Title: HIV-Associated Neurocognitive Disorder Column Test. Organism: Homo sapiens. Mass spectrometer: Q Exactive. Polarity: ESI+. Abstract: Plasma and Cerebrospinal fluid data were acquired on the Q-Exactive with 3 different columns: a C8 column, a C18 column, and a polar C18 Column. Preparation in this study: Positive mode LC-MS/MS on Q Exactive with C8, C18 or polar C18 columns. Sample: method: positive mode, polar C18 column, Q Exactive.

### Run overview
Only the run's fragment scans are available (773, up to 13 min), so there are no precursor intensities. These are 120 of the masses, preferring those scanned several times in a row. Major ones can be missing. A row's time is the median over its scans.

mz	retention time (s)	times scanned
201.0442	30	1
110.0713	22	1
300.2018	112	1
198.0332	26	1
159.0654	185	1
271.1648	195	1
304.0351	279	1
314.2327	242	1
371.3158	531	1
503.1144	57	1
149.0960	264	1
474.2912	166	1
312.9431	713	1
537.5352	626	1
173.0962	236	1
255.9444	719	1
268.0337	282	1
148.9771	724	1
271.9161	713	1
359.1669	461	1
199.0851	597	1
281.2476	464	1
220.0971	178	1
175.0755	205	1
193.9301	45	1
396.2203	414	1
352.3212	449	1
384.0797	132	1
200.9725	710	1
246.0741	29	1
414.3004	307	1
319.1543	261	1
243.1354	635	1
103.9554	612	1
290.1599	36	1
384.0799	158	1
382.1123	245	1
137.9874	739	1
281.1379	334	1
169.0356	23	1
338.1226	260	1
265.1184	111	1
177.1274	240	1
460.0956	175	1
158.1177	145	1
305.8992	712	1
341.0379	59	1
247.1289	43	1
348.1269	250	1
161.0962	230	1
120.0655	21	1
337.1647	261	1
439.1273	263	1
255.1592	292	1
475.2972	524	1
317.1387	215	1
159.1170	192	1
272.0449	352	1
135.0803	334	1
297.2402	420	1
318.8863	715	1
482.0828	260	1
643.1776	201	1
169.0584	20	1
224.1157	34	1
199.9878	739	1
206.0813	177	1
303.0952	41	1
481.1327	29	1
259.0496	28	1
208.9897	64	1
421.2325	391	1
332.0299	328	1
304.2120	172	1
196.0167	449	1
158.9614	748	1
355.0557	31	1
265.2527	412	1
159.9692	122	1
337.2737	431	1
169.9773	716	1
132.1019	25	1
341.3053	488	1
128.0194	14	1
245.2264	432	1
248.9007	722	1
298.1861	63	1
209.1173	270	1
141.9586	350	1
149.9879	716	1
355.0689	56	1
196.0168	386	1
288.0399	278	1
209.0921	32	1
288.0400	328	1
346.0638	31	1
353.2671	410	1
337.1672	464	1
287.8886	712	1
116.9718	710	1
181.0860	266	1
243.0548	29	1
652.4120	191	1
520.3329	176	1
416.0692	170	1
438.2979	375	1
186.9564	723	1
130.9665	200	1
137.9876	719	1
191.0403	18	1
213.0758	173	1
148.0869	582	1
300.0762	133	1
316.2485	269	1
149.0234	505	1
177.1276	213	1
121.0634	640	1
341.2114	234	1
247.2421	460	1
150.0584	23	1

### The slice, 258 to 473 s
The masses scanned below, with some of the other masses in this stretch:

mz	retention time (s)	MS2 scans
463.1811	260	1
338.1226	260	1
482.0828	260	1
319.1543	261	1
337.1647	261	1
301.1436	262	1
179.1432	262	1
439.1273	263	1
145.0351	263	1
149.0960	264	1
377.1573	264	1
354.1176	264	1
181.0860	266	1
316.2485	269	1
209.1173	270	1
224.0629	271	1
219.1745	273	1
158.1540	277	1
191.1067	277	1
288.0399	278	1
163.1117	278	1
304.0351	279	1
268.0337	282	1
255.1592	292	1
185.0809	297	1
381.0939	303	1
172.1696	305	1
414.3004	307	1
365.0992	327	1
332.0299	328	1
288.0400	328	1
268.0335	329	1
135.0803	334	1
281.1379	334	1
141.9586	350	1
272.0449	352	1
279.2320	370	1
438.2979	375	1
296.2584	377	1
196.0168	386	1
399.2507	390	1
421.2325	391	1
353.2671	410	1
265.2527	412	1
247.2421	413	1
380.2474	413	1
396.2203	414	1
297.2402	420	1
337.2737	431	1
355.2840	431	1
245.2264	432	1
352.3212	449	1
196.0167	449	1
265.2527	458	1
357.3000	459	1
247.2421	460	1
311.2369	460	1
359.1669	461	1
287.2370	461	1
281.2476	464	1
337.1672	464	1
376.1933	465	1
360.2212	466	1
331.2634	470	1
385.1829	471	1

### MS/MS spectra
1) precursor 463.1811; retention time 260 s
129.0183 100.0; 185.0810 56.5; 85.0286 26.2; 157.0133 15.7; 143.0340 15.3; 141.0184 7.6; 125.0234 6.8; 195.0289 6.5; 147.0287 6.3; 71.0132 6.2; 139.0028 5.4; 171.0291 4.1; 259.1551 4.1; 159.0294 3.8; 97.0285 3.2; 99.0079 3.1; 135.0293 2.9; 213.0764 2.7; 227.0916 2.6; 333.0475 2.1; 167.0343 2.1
Best ion formula, uncertain: C20H31O12+.
Peak formulas, by exact mass: 259.1551 = C13H23O5+; 195.0289 = C9H7O5+; 185.0810 = C9H13O4+; 171.0291 = C7H7O5+; 157.0133 = C6H5O5+; 147.0287 = C5H7O5+; 143.0340 = C6H7O4+; 141.0184 = C6H5O4+; 129.0183 = C5H5O4+; 125.0234 = C6H5O3+; 85.0286 = C4H5O2+; 71.0132 = C3H3O2+

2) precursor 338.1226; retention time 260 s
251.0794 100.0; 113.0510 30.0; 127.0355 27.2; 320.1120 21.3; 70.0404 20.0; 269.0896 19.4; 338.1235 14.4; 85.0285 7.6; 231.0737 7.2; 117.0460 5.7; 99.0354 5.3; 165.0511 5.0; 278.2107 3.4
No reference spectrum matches. Ranked ion formulas (unconfirmed): C15H15F3N5O+ 0.59. The first would be C15H14F3N5O as [M+H]+. Under C15H15F3N5O+: fragment formulas: 320.1120 C15H13F3N5+, 269.0896 C13H12F3N2O+, 251.0794 C13H10F3N2+, 165.0511 C10H7F2+, 127.0355 C7H5F2+, 117.0460 C4H6FN2O+, 113.0510 C5H6FN2+, 99.0354 C4H4FN2+. Precursor loses H2O to 320.1120.

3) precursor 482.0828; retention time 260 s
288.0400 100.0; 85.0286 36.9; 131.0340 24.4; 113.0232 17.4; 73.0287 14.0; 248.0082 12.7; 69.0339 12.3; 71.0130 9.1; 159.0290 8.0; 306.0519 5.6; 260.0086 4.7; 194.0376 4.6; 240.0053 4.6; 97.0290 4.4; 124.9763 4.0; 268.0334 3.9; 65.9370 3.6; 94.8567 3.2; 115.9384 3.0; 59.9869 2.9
Best ion formula, uncertain: C19H20ClF3NO8+.
Peak formulas, by exact mass: 288.0400 = C13H10ClF3NO+; 260.0086 = C11H6ClF3NO+; 159.0290 = C6H7O5+; 131.0340 = C5H7O4+; 113.0232 = C5H5O3+; 85.0286 = C4H5O2+; 73.0287 = C3H5O2+; 71.0130 = C3H3O2+; 69.0339 = C4H5O+

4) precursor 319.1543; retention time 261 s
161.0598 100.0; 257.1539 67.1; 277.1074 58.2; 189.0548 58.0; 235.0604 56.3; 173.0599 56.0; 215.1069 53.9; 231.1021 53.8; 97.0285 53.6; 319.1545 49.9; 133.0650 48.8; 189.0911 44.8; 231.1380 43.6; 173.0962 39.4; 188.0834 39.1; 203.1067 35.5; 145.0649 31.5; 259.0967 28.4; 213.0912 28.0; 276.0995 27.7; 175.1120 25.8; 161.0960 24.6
Likely formula C18H22O5 ([M+H]+, ion C18H23O5+).
Peak formulas, by exact mass: 319.1545 = precursor; 277.1074 = C15H17O5+ (C3H6 lost); 276.0995 = C15H16O5+•; 259.0967 = C15H15O4+ (C3H8O lost); 257.1539 = C17H21O2+ (CH2O3 lost); 235.0604 = C12H11O5+ (C6H12 lost); 231.1380 = C15H19O2+ (C3H4O3 lost); 231.1021 = C14H15O3+ (C4H8O2 lost); 215.1069 = C14H15O2+; 213.0912 = C14H13O2+; 203.1067 = C13H15O2+; 189.0911 = C12H13O2+; 189.0548 = C11H9O3+; 188.0834 = C12H12O2+•; 175.1120 = C12H15O+; 173.0962 = C12H13O+; 173.0599 = C11H9O2+; 161.0960 = C11H13O+; 161.0598 = C10H9O2+; 145.0649 = C10H9O+; 133.0650 = C9H9O+; 97.0285 = C5H5O2+

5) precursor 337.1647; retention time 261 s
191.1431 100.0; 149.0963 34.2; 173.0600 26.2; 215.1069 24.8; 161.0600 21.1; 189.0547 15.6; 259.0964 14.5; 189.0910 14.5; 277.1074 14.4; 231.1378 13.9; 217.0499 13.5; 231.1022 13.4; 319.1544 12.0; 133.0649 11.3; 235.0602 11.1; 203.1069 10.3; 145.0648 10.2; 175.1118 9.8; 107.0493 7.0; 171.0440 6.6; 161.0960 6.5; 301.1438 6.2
Likely formula C18H24O6 ([M+H]+, ion C18H25O6+).
Peak formulas, by exact mass: 319.1544 = C18H23O5+ (H2O lost); 301.1438 = C18H21O4+ (2 H2O lost); 277.1074 = C15H17O5+ (C3H8O lost); 259.0964 = C15H15O4+; 235.0602 = C12H11O5+; 231.1378 = C15H19O2+; 231.1022 = C14H15O3+; 215.1069 = C14H15O2+; 203.1069 = C13H15O2+; 191.1431 = C13H19O+; 189.0910 = C12H13O2+; 189.0547 = C11H9O3+; 175.1118 = C12H15O+; 173.0600 = C11H9O2+; 171.0440 = C11H7O2+; 161.0960 = C11H13O+; 161.0600 = C10H9O2+; 149.0963 = C10H13O+; 145.0648 = C10H9O+; 133.0649 = C9H9O+; 107.0493 = C7H7O+

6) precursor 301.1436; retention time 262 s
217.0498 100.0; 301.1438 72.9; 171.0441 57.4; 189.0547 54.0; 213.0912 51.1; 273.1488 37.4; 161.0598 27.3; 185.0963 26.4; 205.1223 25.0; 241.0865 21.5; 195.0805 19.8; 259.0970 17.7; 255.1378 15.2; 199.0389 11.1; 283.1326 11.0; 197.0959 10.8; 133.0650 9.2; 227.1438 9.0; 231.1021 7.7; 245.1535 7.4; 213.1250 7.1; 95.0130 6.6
Appears at about the same time as scan 4, and together they fit one molecule, C18H22O5, as [M+H]+ there and [M+H-H2O]+ here. That would make the ion C18H21O4+.
Peak formulas, by exact mass: 301.1438 = precursor; 283.1326 = C18H19O3+ (H2O lost); 273.1488 = C17H21O3+ (CO lost); 259.0970 = C15H15O4+ (C3H6 lost); 255.1378 = C17H19O2+ (CH2O2 lost); 245.1535 = C16H21O2+ (C2O2 lost); 241.0865 = C15H13O3+ (C3H8O lost); 231.1021 = C14H15O3+ (C4H6O lost); 227.1438 = C16H19O+ (C2H2O3 lost); 217.0498 = C12H9O4+ (C6H12 lost); 213.0912 = C14H13O2+ (C4H8O2 lost); 205.1223 = C13H17O2+ (C5H4O2 lost); 199.0389 = C12H7O3+; 197.0959 = C14H13O+; 195.0805 = C14H11O+; 189.0547 = C11H9O3+; 185.0963 = C13H13O+; 171.0441 = C11H7O2+; 161.0598 = C10H9O2+; 133.0650 = C9H9O+; 95.0130 = C5H3O2+

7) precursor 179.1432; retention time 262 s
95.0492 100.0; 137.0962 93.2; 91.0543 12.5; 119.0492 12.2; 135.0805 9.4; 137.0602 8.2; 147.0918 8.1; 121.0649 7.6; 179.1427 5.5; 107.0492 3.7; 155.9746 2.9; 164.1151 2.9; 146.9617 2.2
Likely formula C12H18O ([M+H]+, ion C12H19O+).
Peak formulas, by exact mass: 179.1427 = precursor; 137.0962 = C9H13O+ (C3H6 lost); 135.0805 = C9H11O+ (C3H8 lost); 121.0649 = C8H9O+ (C4H10 lost); 95.0492 = C6H7O+ (C6H12 lost); 91.0543 = C7H7+ (C5H12O lost)
Candidates for C12H18O [M+H]+, with the chance of each: 2,5-Diisopropylphenol, CC(C)c1ccc(C(C)C)c(O)c1: 0.16; 1-propan-2-yl-4-propan-2-yloxybenzene, CC(C)Oc1ccc(C(C)C)cc1: 0.08; Propofol, CC(C)c1cccc(C(C)C)c1O: 0.05; 2,6-dipropylphenol, CCCc1cccc(CCC)c1O: 0.04; something else: 0.67

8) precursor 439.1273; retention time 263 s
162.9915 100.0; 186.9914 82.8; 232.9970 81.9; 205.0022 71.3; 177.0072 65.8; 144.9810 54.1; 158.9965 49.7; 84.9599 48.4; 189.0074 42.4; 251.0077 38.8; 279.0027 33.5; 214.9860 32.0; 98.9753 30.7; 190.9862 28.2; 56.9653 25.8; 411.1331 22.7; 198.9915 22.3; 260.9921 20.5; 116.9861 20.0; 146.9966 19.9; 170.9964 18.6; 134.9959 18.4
Reads as metal adduct ion.

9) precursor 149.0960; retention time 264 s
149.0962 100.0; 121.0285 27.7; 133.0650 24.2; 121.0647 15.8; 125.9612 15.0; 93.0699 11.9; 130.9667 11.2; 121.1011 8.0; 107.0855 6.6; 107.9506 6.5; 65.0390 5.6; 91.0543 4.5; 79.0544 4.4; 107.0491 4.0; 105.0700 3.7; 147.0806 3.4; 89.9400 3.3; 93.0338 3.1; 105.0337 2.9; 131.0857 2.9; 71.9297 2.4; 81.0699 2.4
The ion is C10H13O+.
Peak formulas, by exact mass: 149.0962 = precursor; 133.0650 = C9H9O+ (CH4 lost); 131.0857 = C10H11+ (H2O lost); 121.1011 = C9H13+ (CO lost); 121.0647 = C8H9O+ (C2H4 lost); 107.0855 = C8H11+ (C2H2O lost); 107.0491 = C7H7O+ (C3H6 lost); 105.0700 = C8H9+ (C2H4O lost); 105.0337 = C7H5O+ (C3H8 lost); 93.0699 = C7H9+ (C3H4O lost); 93.0338 = C6H5O+ (C4H8 lost); 91.0543 = C7H7+ (C3H6O lost); 81.0699 = C6H9+ (C4H4O lost); 79.0544 = C6H7+ (C4H6O lost); 65.0390 = C5H5+ (C5H8O lost)

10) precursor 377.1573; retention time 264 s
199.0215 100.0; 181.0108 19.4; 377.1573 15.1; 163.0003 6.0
Best ion formula, uncertain: C18H26NaO7+.
Peak formulas, by exact mass: 377.1573 = precursor; 199.0215 = C6H8NaO6+; 181.0108 = C6H6NaO5+; 163.0003 = C6H4NaO4+
Candidates for C18H26O7 [M+Na]+, with the chance of each: Propofol .beta.-Glucuronide, CC(C)c1cccc(C(C)C)c1OC1OC(C(=O)O)C(O)C(O)C1O: 0.18; something else: 0.82

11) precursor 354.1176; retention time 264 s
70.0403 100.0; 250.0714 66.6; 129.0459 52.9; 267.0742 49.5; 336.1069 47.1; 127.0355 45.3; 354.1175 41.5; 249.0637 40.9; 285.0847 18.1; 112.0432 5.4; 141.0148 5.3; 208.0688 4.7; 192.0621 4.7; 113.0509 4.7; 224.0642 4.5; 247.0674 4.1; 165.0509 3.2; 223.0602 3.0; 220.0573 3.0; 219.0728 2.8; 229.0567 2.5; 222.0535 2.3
Best ion formula, uncertain: C15H15F3N5O2+.
Peak formulas, by exact mass: 354.1175 = precursor; 336.1069 = C15H13F3N5O+ (H2O lost); 285.0847 = C13H12F3N2O2+ (C2H3N3 lost); 267.0742 = C13H10F3N2O+ (C2H5N3O lost); 250.0714 = C13H9F3N2+•; 249.0637 = C13H8F3N2+; 247.0674 = C13H9F2N2O+; 224.0642 = C7H9F3N3O2+; 192.0621 = C11H8F2N+; 141.0148 = C7H3F2O+; 129.0459 = C5H6FN2O+; 127.0355 = C7H5F2+; 113.0509 = C5H6FN2+

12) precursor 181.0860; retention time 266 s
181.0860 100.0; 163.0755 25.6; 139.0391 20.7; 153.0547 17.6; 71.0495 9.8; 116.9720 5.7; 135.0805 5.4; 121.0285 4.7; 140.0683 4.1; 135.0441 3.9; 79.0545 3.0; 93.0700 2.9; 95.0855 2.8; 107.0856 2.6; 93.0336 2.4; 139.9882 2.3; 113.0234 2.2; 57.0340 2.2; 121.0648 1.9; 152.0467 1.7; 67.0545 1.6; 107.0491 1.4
Likely formula C10H12O3 ([M+H]+, ion C10H13O3+).
Peak formulas, by exact mass: 181.0860 = precursor; 163.0755 = C10H11O2+ (H2O lost); 153.0547 = C8H9O3+ (C2H4 lost); 139.0391 = C7H7O3+ (C3H6 lost); 135.0805 = C9H11O+ (CH2O2 lost); 135.0441 = C8H7O2+ (C2H6O lost); 121.0648 = C8H9O+ (C2H4O2 lost); 121.0285 = C7H5O2+ (C3H8O lost); 113.0234 = C5H5O3+ (C5H8 lost); 107.0856 = C8H11+ (C2H2O3 lost); 107.0491 = C7H7O+ (C3H6O2 lost); 95.0855 = C7H11+ (C3H2O3 lost); 93.0700 = C7H9+ (C3H4O3 lost); 93.0336 = C6H5O+ (C4H8O2 lost); 79.0545 = C6H7+; 71.0495 = C4H7O+; 67.0545 = C5H7+; 57.0340 = C3H5O+
Candidates for C10H12O3 [M+H]+, with the chance of each: 1-(2,4-Dihydroxyphenyl)-1-butanone, CCCC(=O)c1ccc(O)cc1O: 0.07; 4-hydroxy-6-[(E)-pent-1-enyl]pyran-2-one, CCCC=Cc1cc(O)cc(=O)o1: 0.05; something else: 0.88

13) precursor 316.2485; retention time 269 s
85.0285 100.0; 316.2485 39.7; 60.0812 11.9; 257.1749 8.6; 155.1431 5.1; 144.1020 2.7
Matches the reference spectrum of CAR 10:0: C17H33NO4, ion [M+H]+. Compound class: acylcarnitine.
Peak formulas, by exact mass: 316.2485 = precursor; 257.1749 = C14H25O4+ (C3H9N lost); 155.1431 = C10H19O+; 144.1020 = C7H14NO2+; 85.0285 = C4H5O2+; 60.0812 = C3H10N+

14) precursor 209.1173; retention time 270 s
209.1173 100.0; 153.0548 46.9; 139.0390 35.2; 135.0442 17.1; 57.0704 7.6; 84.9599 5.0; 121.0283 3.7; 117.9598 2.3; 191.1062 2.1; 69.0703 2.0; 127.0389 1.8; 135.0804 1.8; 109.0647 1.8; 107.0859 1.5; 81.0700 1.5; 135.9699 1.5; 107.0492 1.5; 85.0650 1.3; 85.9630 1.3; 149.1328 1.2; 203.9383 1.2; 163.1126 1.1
The ion is C12H17O3+.
Peak formulas, by exact mass: 209.1173 = precursor; 191.1062 = C12H15O2+ (H2O lost); 153.0548 = C8H9O3+ (C4H8 lost); 139.0390 = C7H7O3+ (C5H10 lost); 135.0442 = C8H7O2+ (C4H10O lost); 121.0283 = C7H5O2+ (C5H12O lost); 69.0703 = C5H9+; 57.0704 = C4H9+

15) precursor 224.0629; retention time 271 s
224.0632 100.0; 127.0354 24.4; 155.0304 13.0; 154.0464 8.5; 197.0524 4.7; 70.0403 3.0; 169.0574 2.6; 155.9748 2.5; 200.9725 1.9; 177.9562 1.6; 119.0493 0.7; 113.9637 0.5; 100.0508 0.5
[M+H]+ of C10H7F2N3O; a weak lead is 1-(2,4-difluorophenyl)-2-(1,2,4-triazol-1-yl)ethanone, O=C(Cn1cncn1)c1ccc(F)cc1F or something close to it. Class: Organooxygen compounds.
Peak formulas, by exact mass: 224.0632 = precursor; 197.0524 = C9H7F2N2O+ (HCN lost); 169.0574 = C8H7F2N2+ (C2HNO lost); 155.0304 = C8H5F2O+ (C2H3N3 lost); 154.0464 = C8H6F2N+ (C2H2N2O lost); 127.0354 = C7H5F2+ (C3H3N3O lost)
Candidates for C10H7F2N3O [M+H]+, with the chance of each: 1-(2,4-difluorophenyl)-2-(1,2,4-triazol-1-yl)ethanone, O=C(Cn1cncn1)c1ccc(F)cc1F: 0.35; 1-(2,5-difluorophenyl)-2-(1,2,4-triazol-1-yl)ethanone, O=C(Cn1cncn1)c1cc(F)ccc1F: 0.03; 1-(2,6-difluorophenyl)-2-(1,2,4-triazol-1-yl)ethanone, O=C(Cn1cncn1)c1c(F)cccc1F: 0.03; something else: 0.59

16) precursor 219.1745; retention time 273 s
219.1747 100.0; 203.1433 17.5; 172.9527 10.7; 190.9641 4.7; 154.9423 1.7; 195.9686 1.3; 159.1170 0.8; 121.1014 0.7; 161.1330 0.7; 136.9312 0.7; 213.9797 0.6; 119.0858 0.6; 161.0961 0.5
Best ion formula, uncertain: C15H23O+. The call may need more than this one scan.
Peak formulas, by exact mass: 219.1747 = precursor; 203.1433 = C14H19O+ (CH4 lost); 159.1170 = C12H15+ (C3H8O lost); 121.1014 = C9H13+ (C6H10O lost)

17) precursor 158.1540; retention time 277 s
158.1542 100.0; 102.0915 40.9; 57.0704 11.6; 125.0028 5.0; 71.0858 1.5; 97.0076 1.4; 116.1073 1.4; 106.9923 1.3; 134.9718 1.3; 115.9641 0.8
Likely formula C9H19NO ([M+H]+, ion C9H20NO+).
Peak formulas, by exact mass: 158.1542 = precursor; 102.0915 = C5H12NO+ (C4H8 lost); 57.0704 = C4H9+

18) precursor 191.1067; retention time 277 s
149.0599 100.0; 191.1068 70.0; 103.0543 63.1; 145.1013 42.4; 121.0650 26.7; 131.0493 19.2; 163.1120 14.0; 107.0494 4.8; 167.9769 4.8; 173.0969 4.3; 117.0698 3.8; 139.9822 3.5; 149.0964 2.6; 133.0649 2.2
The ion is C12H15O2+.
Peak formulas, by exact mass: 191.1068 = precursor; 173.0969 = C12H13O+ (H2O lost); 163.1120 = C11H15O+ (CO lost); 149.0599 = C9H9O2+ (C3H6 lost); 145.1013 = C11H13+ (CH2O2 lost); 131.0493 = C9H7O+ (C3H8O lost); 121.0650 = C8H9O+ (C4H6O lost); 107.0494 = C7H7O+ (C5H8O lost); 103.0543 = C8H7+ (C4H8O2 lost)

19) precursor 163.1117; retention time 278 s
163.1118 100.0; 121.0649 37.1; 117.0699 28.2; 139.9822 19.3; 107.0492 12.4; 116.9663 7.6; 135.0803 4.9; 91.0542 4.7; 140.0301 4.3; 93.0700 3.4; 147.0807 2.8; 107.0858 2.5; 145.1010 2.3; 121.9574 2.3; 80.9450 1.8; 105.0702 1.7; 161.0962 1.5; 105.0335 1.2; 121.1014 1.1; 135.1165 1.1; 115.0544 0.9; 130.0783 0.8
The ion is C11H15O+.
Peak formulas, by exact mass: 163.1118 = precursor; 147.0807 = C10H11O+ (CH4 lost); 145.1010 = C11H13+ (H2O lost); 135.0803 = C9H11O+ (C2H4 lost); 121.0649 = C8H9O+ (C3H6 lost); 117.0699 = C9H9+ (C2H6O lost); 107.0858 = C8H11+ (C3H4O lost); 107.0492 = C7H7O+ (C4H8 lost); 105.0702 = C8H9+ (C3H6O lost); 93.0700 = C7H9+ (C4H6O lost); 91.0542 = C7H7+ (C4H8O lost)

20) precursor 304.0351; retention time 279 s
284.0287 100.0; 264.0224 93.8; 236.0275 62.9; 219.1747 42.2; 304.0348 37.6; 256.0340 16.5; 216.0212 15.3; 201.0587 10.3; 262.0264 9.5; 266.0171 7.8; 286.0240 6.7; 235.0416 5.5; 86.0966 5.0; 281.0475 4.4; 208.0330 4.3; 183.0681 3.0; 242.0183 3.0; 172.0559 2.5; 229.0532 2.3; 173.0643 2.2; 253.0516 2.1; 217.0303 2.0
Likely formula C13H9ClF3NO2 ([M+H]+, ion C13H10ClF3NO2+).
Peak formulas, by exact mass: 304.0348 = precursor; 286.0240 = C13H8ClF3NO+ (H2O lost); 284.0287 = C13H9ClF2NO2+ (HF lost); 266.0171 = C13H7ClF2NO+; 236.0275 = C12H8ClFNO+ (CH2F2O lost); 216.0212 = C12H7ClNO+; 201.0587 = C12H8FNO+•

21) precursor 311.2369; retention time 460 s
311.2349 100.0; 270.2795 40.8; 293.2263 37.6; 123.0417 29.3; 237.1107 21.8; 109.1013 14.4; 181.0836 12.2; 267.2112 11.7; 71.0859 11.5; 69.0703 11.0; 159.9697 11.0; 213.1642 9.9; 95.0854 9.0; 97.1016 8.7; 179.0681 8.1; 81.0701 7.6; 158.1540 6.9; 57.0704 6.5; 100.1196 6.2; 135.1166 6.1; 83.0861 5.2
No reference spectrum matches. No confident formula. Precursor loses H2O to 293.2263. By mass alone: 135.1166 C10H15+, 109.1013 C8H13+, 97.1016 C7H13+, 95.0854 C7H11+, 81.0701 C6H9+, 71.0859 C5H11+, 69.0703 C5H9+, 57.0704 C4H9+.

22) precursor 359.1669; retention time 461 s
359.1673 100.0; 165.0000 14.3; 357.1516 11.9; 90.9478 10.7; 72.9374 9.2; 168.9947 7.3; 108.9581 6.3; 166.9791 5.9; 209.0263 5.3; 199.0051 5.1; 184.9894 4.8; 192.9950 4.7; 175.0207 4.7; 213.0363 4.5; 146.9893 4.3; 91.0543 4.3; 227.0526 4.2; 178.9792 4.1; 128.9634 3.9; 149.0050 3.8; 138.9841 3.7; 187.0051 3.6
Probably not a sample metabolite as such: iron adduct ion, FeC17H34NOCl+.

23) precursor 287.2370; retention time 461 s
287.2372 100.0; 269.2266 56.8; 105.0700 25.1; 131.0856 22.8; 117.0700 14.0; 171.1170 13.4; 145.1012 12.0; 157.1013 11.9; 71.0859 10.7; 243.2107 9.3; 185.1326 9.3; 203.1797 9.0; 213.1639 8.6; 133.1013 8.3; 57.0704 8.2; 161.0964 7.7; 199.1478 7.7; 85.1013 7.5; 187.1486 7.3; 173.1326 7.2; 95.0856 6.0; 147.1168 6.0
Likely formula C20H32O2 ([M+H-H2O]+, ion C20H31O+).
Peak formulas, by exact mass: 287.2372 = precursor; 269.2266 = C20H29+ (H2O lost); 243.2107 = C18H27+ (C2H4O lost); 213.1639 = C16H21+ (C4H10O lost); 203.1797 = C15H23+ (C5H8O lost); 199.1478 = C15H19+ (C5H12O lost); 187.1486 = C14H19+; 185.1326 = C14H17+; 173.1326 = C13H17+; 171.1170 = C13H15+; 161.0964 = C11H13O+; 157.1013 = C12H13+; 147.1168 = C11H15+; 145.1012 = C11H13+; 133.1013 = C10H13+; 131.0856 = C10H11+; 117.0700 = C9H9+; 105.0700 = C8H9+; 95.0856 = C7H11+; 85.1013 = C6H13+; 71.0859 = C5H11+; 57.0704 = C4H9+

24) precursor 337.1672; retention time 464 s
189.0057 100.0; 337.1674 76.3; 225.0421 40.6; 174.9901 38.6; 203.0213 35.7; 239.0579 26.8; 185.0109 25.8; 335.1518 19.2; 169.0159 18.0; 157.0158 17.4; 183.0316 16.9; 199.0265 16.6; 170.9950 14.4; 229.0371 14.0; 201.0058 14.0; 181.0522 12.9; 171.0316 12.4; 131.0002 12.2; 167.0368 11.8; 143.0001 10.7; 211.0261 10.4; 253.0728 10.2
Reads as metal adduct ion.

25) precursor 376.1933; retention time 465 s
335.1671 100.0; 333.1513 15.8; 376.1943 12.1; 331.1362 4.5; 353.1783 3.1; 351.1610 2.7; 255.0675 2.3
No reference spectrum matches. Ranked ion formulas (unconfirmed): C21H30NO3S+ 0.08.

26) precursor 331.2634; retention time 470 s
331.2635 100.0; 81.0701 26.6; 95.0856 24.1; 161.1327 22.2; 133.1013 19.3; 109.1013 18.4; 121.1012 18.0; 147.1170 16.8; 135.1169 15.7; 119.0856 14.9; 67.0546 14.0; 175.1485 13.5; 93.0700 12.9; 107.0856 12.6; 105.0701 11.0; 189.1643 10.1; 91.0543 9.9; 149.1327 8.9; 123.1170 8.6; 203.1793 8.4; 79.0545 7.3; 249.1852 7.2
Tentatively the lipid FA 22:4;O (C22H36O3, [M+H-H2O]+).
Peak formulas, by exact mass: 331.2635 = precursor; 249.1852 = C16H25O2+ (C6H10 lost); 203.1793 = C15H23+; 189.1643 = C14H21+; 175.1485 = C13H19+; 161.1327 = C12H17+; 149.1327 = C11H17+; 147.1170 = C11H15+; 135.1169 = C10H15+; 133.1013 = C10H13+; 123.1170 = C9H15+; 121.1012 = C9H13+; 119.0856 = C9H11+; 109.1013 = C8H13+; 107.0856 = C8H11+; 105.0701 = C8H9+; 95.0856 = C7H11+; 93.0700 = C7H9+; 91.0543 = C7H7+; 81.0701 = C6H9+; 79.0545 = C6H7+; 67.0546 = C5H7+

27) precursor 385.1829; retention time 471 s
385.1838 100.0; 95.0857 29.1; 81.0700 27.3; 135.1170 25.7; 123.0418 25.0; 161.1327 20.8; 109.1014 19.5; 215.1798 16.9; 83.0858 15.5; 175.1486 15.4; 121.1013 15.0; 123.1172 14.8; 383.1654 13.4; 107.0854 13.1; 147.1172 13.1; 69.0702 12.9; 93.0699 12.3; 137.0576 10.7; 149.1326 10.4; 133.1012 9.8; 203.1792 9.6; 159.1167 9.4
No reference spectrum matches. Ranked ion formulas (unconfirmed): C17H30NaO8+ 0.11. By mass alone: 161.1327 C12H17+, 159.1167 C12H15+, 149.1326 C11H17+, 147.1172 C11H15+, 135.1170 C10H15+, 133.1012 C10H13+, 123.1172 C9H15+, 121.1013 C9H13+, 109.1014 C8H13+, 107.0854 C8H11+, 95.0857 C7H11+, 93.0699 C7H9+, 83.0858 C6H11+, 81.0700 C6H9+, 69.0702 C5H9+.

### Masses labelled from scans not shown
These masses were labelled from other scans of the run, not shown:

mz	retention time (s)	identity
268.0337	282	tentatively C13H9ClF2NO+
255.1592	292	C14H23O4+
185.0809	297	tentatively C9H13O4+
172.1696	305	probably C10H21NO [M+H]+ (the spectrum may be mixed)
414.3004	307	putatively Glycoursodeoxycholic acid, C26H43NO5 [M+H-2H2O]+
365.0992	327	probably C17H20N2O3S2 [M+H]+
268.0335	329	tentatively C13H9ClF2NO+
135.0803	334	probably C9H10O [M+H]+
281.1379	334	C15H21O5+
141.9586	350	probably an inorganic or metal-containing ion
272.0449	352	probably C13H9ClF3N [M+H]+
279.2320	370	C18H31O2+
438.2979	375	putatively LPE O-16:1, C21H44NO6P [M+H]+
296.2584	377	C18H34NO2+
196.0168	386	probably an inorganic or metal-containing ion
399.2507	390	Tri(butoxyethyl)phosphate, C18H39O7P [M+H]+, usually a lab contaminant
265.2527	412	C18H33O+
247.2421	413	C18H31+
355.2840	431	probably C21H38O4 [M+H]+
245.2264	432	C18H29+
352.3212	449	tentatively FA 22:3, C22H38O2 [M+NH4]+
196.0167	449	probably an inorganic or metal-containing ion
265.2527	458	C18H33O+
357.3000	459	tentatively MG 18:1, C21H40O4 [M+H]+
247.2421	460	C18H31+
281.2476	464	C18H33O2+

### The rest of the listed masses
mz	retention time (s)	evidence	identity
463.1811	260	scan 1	tentatively C20H31O12+
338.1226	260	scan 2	unknown
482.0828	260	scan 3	tentatively C19H20ClF3NO8+
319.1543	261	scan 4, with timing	probably [M+H-H2O]+ of the molecule that gives 337.1647 (C18H24O6)
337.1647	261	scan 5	probably C18H24O6 [M+H]+
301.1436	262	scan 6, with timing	probably [M+H-2H2O]+ of the molecule that gives 337.1647 (C18H24O6)
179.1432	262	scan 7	probably C12H18O [M+H]+
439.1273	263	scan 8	probably a metal adduct ion
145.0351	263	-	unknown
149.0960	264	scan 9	C10H13O+
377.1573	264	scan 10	tentatively C18H26NaO7+
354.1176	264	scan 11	tentatively C15H15F3N5O2+
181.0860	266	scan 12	probably C10H12O3 [M+H]+
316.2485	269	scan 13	putatively CAR 10:0, C17H33NO4 [M+H]+
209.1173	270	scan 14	C12H17O3+
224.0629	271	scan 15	tentatively 1-(2,4-difluorophenyl)-2-(1,2,4-triazol-1-yl)ethanone or an isomer, C10H7F2N3O [M+H]+
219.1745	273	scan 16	tentatively C15H23O+
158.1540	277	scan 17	probably C9H19NO [M+H]+
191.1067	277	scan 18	C12H15O2+
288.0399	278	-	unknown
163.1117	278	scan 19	C11H15O+
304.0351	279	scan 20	probably C13H9ClF3NO2 [M+H]+
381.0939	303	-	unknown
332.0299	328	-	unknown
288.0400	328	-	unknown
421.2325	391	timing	probably [M+Na]+ of the molecule that gives 399.2507 (Tri(butoxyethyl)phosphate), usually a lab contaminant
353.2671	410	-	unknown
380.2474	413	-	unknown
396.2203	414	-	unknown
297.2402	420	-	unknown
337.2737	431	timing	probably [M+H-H2O]+ of the molecule that gives 355.2840 (C21H38O4)
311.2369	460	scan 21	unknown
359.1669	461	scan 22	probably an iron adduct ion
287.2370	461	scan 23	probably C20H32O2 [M+H-H2O]+
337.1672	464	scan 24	probably a metal adduct ion
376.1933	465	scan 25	unknown
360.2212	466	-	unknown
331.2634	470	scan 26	tentatively FA 22:4;O, C22H36O3 [M+H-H2O]+
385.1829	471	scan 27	unknown

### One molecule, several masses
- At 261 s, 3 masses probably come from one molecule, C18H24O6: 337.1647 [M+H]+, 319.1543 [M+H-H2O]+ and 301.1436 [M+H-2H2O]+.
- At 390 s, 2 masses probably come from one molecule, Tri(butoxyethyl)phosphate (C18H39O7P), usually a lab contaminant: 399.2507 [M+H]+ and 421.2325 [M+Na]+.
- At 431 s, 2 masses probably come from one molecule, C21H38O4: 355.2840 [M+H]+ and 337.2737 [M+H-H2O]+.